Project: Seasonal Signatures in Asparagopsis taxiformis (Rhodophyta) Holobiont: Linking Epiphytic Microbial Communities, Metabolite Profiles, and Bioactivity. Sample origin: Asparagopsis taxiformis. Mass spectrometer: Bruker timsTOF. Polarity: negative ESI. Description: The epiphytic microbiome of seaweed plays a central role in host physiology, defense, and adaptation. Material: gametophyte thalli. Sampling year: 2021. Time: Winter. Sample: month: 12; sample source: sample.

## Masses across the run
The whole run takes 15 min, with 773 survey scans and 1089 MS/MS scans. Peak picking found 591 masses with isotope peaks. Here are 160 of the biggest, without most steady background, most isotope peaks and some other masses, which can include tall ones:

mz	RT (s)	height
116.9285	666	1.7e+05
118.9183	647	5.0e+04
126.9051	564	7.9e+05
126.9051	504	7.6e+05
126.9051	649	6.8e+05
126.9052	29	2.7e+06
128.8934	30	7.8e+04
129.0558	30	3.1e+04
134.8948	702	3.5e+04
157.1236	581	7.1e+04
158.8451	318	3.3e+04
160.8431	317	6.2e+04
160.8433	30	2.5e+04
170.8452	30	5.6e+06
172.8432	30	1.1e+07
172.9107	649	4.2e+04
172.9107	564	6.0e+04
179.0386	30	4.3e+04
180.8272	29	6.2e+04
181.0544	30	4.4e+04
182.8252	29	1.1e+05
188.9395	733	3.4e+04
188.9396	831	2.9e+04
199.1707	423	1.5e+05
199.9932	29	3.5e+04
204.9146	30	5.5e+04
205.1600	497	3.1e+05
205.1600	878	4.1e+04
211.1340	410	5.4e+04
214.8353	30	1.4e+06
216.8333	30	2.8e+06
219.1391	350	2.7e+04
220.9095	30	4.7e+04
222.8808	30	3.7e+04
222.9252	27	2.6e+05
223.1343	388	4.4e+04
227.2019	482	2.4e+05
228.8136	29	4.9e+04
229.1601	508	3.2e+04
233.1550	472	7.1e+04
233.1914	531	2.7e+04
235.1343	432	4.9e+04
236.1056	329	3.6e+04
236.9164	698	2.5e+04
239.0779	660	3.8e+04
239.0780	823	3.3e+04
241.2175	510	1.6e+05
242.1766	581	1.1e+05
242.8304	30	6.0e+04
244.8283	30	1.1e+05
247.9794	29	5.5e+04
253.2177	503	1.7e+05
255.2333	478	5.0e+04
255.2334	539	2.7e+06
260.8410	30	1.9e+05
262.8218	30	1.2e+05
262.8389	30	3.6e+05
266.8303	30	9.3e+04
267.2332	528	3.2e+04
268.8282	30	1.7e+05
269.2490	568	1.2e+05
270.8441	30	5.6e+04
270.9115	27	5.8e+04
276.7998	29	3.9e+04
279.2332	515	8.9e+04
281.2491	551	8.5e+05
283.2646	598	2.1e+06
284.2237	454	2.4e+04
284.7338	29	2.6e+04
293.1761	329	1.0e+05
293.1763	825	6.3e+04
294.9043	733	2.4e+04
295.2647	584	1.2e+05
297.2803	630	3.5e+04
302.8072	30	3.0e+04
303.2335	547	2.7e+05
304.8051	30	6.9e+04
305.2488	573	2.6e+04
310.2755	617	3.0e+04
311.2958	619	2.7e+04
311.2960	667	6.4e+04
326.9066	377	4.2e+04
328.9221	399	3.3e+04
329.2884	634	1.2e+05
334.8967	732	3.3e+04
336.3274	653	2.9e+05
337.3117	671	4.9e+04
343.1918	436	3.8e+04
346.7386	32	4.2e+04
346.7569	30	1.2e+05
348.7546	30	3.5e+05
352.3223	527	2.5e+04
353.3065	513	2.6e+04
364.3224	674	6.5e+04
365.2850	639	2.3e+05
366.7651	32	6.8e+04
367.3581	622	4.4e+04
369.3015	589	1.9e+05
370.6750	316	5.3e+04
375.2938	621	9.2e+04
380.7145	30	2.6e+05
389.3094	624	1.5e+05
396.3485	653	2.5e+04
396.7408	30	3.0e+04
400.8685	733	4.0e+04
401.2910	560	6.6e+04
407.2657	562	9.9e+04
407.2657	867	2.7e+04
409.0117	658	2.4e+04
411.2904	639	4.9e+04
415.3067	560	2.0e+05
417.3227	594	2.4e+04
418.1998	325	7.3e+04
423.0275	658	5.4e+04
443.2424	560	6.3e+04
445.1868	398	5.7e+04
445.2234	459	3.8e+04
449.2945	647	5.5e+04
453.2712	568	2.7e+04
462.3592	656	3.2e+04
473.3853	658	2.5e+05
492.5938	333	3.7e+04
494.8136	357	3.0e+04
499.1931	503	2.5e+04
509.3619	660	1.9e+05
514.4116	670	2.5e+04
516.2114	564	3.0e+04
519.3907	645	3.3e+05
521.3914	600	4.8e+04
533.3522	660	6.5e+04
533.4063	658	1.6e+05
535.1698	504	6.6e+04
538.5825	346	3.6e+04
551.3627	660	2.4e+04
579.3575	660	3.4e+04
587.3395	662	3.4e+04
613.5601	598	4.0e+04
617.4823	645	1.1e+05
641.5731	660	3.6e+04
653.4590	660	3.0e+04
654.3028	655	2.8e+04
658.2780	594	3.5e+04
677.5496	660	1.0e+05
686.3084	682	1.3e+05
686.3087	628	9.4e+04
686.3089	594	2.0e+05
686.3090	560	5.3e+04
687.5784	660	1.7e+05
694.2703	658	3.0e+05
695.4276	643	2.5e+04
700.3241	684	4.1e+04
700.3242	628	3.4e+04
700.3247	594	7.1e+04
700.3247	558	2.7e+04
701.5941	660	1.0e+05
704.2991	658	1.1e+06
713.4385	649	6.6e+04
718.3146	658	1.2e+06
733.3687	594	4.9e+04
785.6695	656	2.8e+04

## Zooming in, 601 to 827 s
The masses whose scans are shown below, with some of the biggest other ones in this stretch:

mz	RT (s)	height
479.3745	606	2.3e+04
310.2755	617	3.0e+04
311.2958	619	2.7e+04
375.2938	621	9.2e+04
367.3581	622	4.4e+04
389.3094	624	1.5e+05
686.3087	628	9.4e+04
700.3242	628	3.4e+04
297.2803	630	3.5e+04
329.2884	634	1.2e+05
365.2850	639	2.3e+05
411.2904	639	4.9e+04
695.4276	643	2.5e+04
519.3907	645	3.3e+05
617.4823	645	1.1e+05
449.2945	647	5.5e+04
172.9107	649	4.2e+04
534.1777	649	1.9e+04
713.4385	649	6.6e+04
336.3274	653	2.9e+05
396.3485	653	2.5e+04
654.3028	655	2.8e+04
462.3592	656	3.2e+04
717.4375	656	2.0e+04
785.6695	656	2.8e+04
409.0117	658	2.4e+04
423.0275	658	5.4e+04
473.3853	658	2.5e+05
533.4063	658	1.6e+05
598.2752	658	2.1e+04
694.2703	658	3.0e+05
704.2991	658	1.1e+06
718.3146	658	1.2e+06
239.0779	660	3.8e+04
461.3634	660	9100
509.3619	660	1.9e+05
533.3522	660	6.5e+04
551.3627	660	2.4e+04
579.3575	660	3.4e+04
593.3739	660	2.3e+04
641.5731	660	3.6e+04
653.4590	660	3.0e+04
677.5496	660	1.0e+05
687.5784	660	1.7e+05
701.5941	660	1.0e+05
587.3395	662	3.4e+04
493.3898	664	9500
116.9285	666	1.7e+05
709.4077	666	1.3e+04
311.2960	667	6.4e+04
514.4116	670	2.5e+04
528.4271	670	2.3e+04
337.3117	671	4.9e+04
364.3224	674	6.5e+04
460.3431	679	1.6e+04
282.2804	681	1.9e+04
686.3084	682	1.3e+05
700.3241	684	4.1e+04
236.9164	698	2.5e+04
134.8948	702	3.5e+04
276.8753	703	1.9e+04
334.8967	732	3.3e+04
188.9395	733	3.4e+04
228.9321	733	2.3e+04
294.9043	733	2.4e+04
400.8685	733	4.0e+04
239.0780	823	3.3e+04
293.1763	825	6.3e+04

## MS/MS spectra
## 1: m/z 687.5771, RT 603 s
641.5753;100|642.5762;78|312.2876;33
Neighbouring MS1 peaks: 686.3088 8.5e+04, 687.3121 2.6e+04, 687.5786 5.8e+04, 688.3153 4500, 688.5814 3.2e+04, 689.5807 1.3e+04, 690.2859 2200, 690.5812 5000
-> Tentative composition C40H79O8-. This scan alone may not settle the call.

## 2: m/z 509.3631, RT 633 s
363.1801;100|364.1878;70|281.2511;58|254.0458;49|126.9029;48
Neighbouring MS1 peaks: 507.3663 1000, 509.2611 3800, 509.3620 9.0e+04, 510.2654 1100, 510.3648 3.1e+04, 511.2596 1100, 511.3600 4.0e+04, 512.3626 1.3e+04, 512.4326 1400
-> Tentative composition C33H49O4-. This scan alone may not settle the call. Much of the strong signal is not assigned to this ion.

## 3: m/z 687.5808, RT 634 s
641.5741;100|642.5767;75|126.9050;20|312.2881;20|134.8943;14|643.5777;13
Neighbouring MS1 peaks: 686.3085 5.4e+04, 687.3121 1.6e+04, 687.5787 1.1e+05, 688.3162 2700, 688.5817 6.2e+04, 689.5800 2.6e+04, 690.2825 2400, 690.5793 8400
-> Reads as inorganic or metal-containing ion. (p = 0.80)

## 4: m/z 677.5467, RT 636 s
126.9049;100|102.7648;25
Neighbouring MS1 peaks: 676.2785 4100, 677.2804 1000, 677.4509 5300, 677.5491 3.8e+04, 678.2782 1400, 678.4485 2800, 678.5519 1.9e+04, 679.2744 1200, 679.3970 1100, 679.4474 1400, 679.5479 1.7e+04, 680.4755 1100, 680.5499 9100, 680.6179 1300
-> This mass peaks at the same time as that of scan 1, and the two masses fit one molecule, C39H78O6, as [M+HCOO]- there and [M+Cl]- here. Without that clue: Reads as inorganic or metal-containing ion. This scan alone may not settle the call. (p = 0.78)

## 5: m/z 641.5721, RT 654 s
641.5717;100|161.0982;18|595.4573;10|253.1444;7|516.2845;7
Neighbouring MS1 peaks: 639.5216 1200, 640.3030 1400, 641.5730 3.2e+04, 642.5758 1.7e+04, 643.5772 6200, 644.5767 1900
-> This mass peaks at the same time as that of scan 1, and the two masses fit one molecule, C39H78O6, as [M+HCOO]- there and [M-H]- here. That would make the ion C39H77O6-.
Peak formulas, by exact mass: 161.0982: C11H13O- | 253.1444: C14H21O4- | 641.5717: C39H77O6- (precursor)

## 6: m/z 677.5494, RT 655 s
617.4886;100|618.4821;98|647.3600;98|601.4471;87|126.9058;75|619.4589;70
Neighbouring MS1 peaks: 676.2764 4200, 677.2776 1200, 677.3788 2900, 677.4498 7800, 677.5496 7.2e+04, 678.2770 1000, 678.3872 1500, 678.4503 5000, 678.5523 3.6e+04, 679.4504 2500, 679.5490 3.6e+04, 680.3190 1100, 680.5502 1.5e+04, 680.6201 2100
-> This mass peaks at the same time as that of scan 1, and together they fit one molecule, C39H78O6, as [M+HCOO]- there and [M+Cl]- here. That would make the ion C39H78ClO6-.

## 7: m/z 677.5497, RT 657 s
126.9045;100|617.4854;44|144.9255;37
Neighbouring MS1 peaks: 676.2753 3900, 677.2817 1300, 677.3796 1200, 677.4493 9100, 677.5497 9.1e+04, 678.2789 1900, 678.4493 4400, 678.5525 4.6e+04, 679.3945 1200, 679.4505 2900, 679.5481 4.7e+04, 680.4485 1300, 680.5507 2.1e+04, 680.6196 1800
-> This mass peaks at the same time as that of scan 1, and the two masses fit one molecule, C39H78O6, as [M+HCOO]- there and [M+Cl]- here. From this scan alone: Reads as inorganic or metal-containing ion. This scan alone may not settle the call. (p = 0.78)

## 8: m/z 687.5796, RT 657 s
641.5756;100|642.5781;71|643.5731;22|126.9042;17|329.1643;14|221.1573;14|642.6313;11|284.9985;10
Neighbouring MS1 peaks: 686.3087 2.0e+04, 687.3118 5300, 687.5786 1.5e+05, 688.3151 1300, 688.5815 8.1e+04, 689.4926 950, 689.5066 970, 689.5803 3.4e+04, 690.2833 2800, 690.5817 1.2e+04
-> Reads as inorganic or metal-containing ion. (p = 0.80)

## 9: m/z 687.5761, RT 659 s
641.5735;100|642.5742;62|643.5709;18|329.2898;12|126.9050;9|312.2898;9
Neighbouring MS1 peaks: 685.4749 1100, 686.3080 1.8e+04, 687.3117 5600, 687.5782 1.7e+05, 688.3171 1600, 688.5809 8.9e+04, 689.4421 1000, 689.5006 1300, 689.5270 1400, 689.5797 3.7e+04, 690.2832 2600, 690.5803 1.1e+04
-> Reads as inorganic or metal-containing ion. (p = 0.80)

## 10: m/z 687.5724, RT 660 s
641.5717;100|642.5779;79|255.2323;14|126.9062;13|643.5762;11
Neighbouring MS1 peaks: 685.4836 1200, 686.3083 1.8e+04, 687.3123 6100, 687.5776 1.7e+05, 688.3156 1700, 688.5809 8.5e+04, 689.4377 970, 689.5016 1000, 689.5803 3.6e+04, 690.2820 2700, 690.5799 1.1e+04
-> Reads as inorganic or metal-containing ion. (p = 0.80)

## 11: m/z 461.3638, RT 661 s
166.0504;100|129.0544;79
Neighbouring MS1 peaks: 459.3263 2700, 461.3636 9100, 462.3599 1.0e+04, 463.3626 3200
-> Composition C29H49O4-; not identified further. This scan alone may not settle the call. Much of the strong signal is not assigned to this ion.

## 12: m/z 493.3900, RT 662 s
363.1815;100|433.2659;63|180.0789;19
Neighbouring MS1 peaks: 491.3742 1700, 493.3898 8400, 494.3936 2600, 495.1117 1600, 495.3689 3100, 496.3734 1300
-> Tentative composition C30H53O5-. Another ion of the same compound would help confirm this. Much of the strong signal is not assigned to this ion.

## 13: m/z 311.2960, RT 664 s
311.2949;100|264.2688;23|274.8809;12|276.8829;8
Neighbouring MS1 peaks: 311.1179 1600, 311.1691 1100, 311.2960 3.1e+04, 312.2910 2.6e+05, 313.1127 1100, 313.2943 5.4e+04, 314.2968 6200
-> Composition C20H39O2-; not identified further.

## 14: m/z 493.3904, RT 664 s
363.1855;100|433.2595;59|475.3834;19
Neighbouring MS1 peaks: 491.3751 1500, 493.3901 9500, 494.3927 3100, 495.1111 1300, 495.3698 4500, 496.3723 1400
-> Tentative composition C30H53O5-. Another ion of the same compound would help confirm this. Much of the strong signal is not assigned to this ion.

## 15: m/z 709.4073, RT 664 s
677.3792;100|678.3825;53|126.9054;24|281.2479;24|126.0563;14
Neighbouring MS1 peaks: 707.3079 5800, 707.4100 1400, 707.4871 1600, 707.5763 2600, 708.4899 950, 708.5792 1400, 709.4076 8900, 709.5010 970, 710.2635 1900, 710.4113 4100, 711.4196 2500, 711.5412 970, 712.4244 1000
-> Losses from the precursor: CH4O to 677.3792.

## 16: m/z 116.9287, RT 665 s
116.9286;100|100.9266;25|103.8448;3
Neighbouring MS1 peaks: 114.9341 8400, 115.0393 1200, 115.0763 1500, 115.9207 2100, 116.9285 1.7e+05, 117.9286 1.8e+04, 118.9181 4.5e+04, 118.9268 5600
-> Reads as inorganic or metal-containing ion. This scan alone may not settle the call. (p = 0.78)

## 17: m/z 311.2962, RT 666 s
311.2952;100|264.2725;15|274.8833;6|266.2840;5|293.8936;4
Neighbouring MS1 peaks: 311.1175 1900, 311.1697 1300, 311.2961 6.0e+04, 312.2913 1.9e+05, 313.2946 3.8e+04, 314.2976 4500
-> Tentative composition C20H39O2-.

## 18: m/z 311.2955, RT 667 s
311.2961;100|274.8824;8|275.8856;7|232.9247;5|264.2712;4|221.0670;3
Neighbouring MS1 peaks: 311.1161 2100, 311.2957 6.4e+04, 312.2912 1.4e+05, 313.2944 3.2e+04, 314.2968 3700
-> Tentative composition C20H39O2-.

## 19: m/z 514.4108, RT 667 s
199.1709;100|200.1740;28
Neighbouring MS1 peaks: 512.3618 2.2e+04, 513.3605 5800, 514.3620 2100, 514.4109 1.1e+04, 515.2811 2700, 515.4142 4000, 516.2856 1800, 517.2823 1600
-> Tentative composition C29H56NO6-. (p = 0.83).
Peak formulas, by exact mass: 199.1709: C12H23O2-

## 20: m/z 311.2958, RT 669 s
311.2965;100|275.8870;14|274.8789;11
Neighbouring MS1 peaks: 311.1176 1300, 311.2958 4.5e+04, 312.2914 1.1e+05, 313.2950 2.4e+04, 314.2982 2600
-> Tentative composition C20H39O2-. This scan alone may not settle the call.

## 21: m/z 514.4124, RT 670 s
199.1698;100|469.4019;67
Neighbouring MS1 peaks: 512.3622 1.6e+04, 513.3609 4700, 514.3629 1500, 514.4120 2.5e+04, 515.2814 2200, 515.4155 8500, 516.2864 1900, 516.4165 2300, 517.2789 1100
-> Tentative composition C29H56NO6-. This scan alone may not settle the call. (p = 0.81).
Peak formulas, by exact mass: 199.1698: C12H23O2-

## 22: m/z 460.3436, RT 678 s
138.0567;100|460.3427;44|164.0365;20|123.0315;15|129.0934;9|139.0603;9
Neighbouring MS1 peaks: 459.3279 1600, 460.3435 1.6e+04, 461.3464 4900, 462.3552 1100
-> Composition C28H46NO4-; not identified further. This scan alone may not settle the call. (p = 0.92).
Peak formulas, by exact mass: 138.0567: C7H8NO2- | 460.3427: C28H46NO4- (precursor)
Possible structures for C28H47NO4 [M-H]- (probability): 0.22 CC(=CCOC(=O)CCC1=C(C)C(O)=NC1=O)CCCC(C)CCCC(C)CCCC(C)C | 0.78 not listed

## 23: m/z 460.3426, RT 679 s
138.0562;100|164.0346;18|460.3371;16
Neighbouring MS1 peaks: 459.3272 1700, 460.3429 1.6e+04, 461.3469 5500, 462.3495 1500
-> Tentative composition C28H46NO4-. (p = 0.54).
Peak formulas, by exact mass: 138.0562: C7H8NO2- | 164.0346: C8H6NO3-
Possible structures for C28H47NO4 [M-H]- (probability): 0.45 CC(=CCOC(=O)CCC1=C(C)C(O)=NC1=O)CCCC(C)CCCC(C)CCCC(C)C | 0.55 not listed

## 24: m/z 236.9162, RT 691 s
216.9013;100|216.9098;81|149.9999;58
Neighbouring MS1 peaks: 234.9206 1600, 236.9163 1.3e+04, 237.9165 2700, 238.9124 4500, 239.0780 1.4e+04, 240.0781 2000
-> Reads as inorganic or metal-containing ion. This scan alone may not settle the call. (p = 0.78)

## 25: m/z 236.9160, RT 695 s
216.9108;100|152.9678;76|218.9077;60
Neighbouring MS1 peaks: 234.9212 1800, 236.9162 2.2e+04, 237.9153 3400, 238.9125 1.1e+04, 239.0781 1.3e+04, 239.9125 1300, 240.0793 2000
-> Reads as inorganic or metal-containing ion. This scan alone may not settle the call. (p = 0.78)

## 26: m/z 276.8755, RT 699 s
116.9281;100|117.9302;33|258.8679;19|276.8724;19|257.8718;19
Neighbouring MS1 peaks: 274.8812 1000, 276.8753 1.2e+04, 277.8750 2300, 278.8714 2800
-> Reads as inorganic or metal-containing ion. (p = 0.80)

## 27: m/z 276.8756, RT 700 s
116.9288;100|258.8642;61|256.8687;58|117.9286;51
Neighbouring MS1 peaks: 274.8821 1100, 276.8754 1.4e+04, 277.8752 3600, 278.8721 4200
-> Reads as inorganic or metal-containing ion. (p = 0.80)

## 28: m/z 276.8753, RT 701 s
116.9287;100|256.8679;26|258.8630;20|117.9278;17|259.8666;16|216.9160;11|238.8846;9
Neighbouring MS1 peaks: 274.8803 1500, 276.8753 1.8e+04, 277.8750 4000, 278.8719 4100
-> Reads as inorganic or metal-containing ion. (p = 0.80)

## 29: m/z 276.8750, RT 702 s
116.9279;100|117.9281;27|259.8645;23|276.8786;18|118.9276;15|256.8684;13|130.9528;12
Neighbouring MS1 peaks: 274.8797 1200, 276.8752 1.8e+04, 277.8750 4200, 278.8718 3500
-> Reads as inorganic or metal-containing ion. (p = 0.80)

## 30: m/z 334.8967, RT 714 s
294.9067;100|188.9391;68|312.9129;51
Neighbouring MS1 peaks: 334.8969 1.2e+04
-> Reads as inorganic or metal-containing ion. (p = 0.80)

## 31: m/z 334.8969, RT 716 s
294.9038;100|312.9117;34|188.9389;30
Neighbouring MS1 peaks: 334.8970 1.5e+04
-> Reads as inorganic or metal-containing ion. (p = 0.80)

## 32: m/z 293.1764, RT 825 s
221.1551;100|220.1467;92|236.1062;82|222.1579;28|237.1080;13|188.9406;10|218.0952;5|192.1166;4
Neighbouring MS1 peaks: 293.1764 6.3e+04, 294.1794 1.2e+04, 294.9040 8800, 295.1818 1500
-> Composition C17H25O4-; not identified further. (p = 1.00).
Peak formulas, by exact mass: 220.1467: C14H20O2-• | 221.1551: C14H21O2- | 236.1062: C13H16O4-•

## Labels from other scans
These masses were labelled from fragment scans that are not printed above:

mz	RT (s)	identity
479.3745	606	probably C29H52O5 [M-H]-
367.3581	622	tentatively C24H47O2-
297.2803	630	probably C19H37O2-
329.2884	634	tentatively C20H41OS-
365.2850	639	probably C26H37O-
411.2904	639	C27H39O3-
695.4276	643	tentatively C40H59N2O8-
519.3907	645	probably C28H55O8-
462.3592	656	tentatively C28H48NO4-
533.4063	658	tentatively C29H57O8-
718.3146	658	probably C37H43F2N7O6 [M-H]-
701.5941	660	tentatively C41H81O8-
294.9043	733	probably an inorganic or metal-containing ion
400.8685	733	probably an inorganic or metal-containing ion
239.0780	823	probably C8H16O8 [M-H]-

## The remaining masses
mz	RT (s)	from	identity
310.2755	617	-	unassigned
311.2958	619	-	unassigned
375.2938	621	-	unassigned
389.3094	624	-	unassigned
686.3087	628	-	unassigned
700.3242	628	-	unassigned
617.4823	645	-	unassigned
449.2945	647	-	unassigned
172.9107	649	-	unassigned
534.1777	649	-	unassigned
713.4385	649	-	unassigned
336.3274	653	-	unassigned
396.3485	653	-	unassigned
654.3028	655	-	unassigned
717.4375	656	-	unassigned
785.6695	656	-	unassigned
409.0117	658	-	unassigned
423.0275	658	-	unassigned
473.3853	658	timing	probably [M-H]- of the molecule that gives 533.4063 (tentatively C27H54O6)
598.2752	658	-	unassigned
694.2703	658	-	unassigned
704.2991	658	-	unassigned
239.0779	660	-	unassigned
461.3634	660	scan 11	probably C29H49O4- (the spectrum may be mixed)
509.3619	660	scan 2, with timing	tentatively C33H49O4- (the spectrum may be mixed), though it may just be [M+Cl]- of the molecule that gives 533.4063 (tentatively C27H54O6)
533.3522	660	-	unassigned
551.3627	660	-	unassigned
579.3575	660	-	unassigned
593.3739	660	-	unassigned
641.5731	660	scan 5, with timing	probably [M-H]- of the molecule that gives 687.5784 (tentatively C39H78O6)
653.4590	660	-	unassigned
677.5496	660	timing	probably [M+Cl]- of the molecule that gives 687.5784 (tentatively C39H78O6)
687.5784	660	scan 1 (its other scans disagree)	tentatively C40H79O8-, which with 641.5731 and 677.5496 fits [M+HCOO]- of C39H78O6
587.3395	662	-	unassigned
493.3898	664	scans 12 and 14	tentatively C30H53O5- (the spectrum may be mixed)
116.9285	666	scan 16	probably an inorganic or metal-containing ion
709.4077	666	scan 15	unassigned
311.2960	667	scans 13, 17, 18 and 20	probably C20H39O2-
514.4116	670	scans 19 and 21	tentatively C29H56NO6-
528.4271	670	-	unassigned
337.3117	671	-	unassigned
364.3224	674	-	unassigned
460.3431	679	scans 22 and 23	probably C28H46NO4-
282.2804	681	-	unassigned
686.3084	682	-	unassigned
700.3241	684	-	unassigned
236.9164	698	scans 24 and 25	probably an inorganic or metal-containing ion
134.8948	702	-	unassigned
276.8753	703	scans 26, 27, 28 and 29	probably an inorganic or metal-containing ion
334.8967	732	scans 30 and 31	probably an inorganic or metal-containing ion
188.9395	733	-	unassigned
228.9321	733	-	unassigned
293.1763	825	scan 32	C17H25O4-

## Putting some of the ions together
- At 658 s, 2 masses probably come from one molecule, C27H54O6: 533.4063 [M+CH3COO]- and 473.3853 [M-H]-.
- At 660 s, 3 masses probably come from one molecule, C39H78O6: 687.5784 [M+HCOO]-, 641.5731 [M-H]- and 677.5496 [M+Cl]-.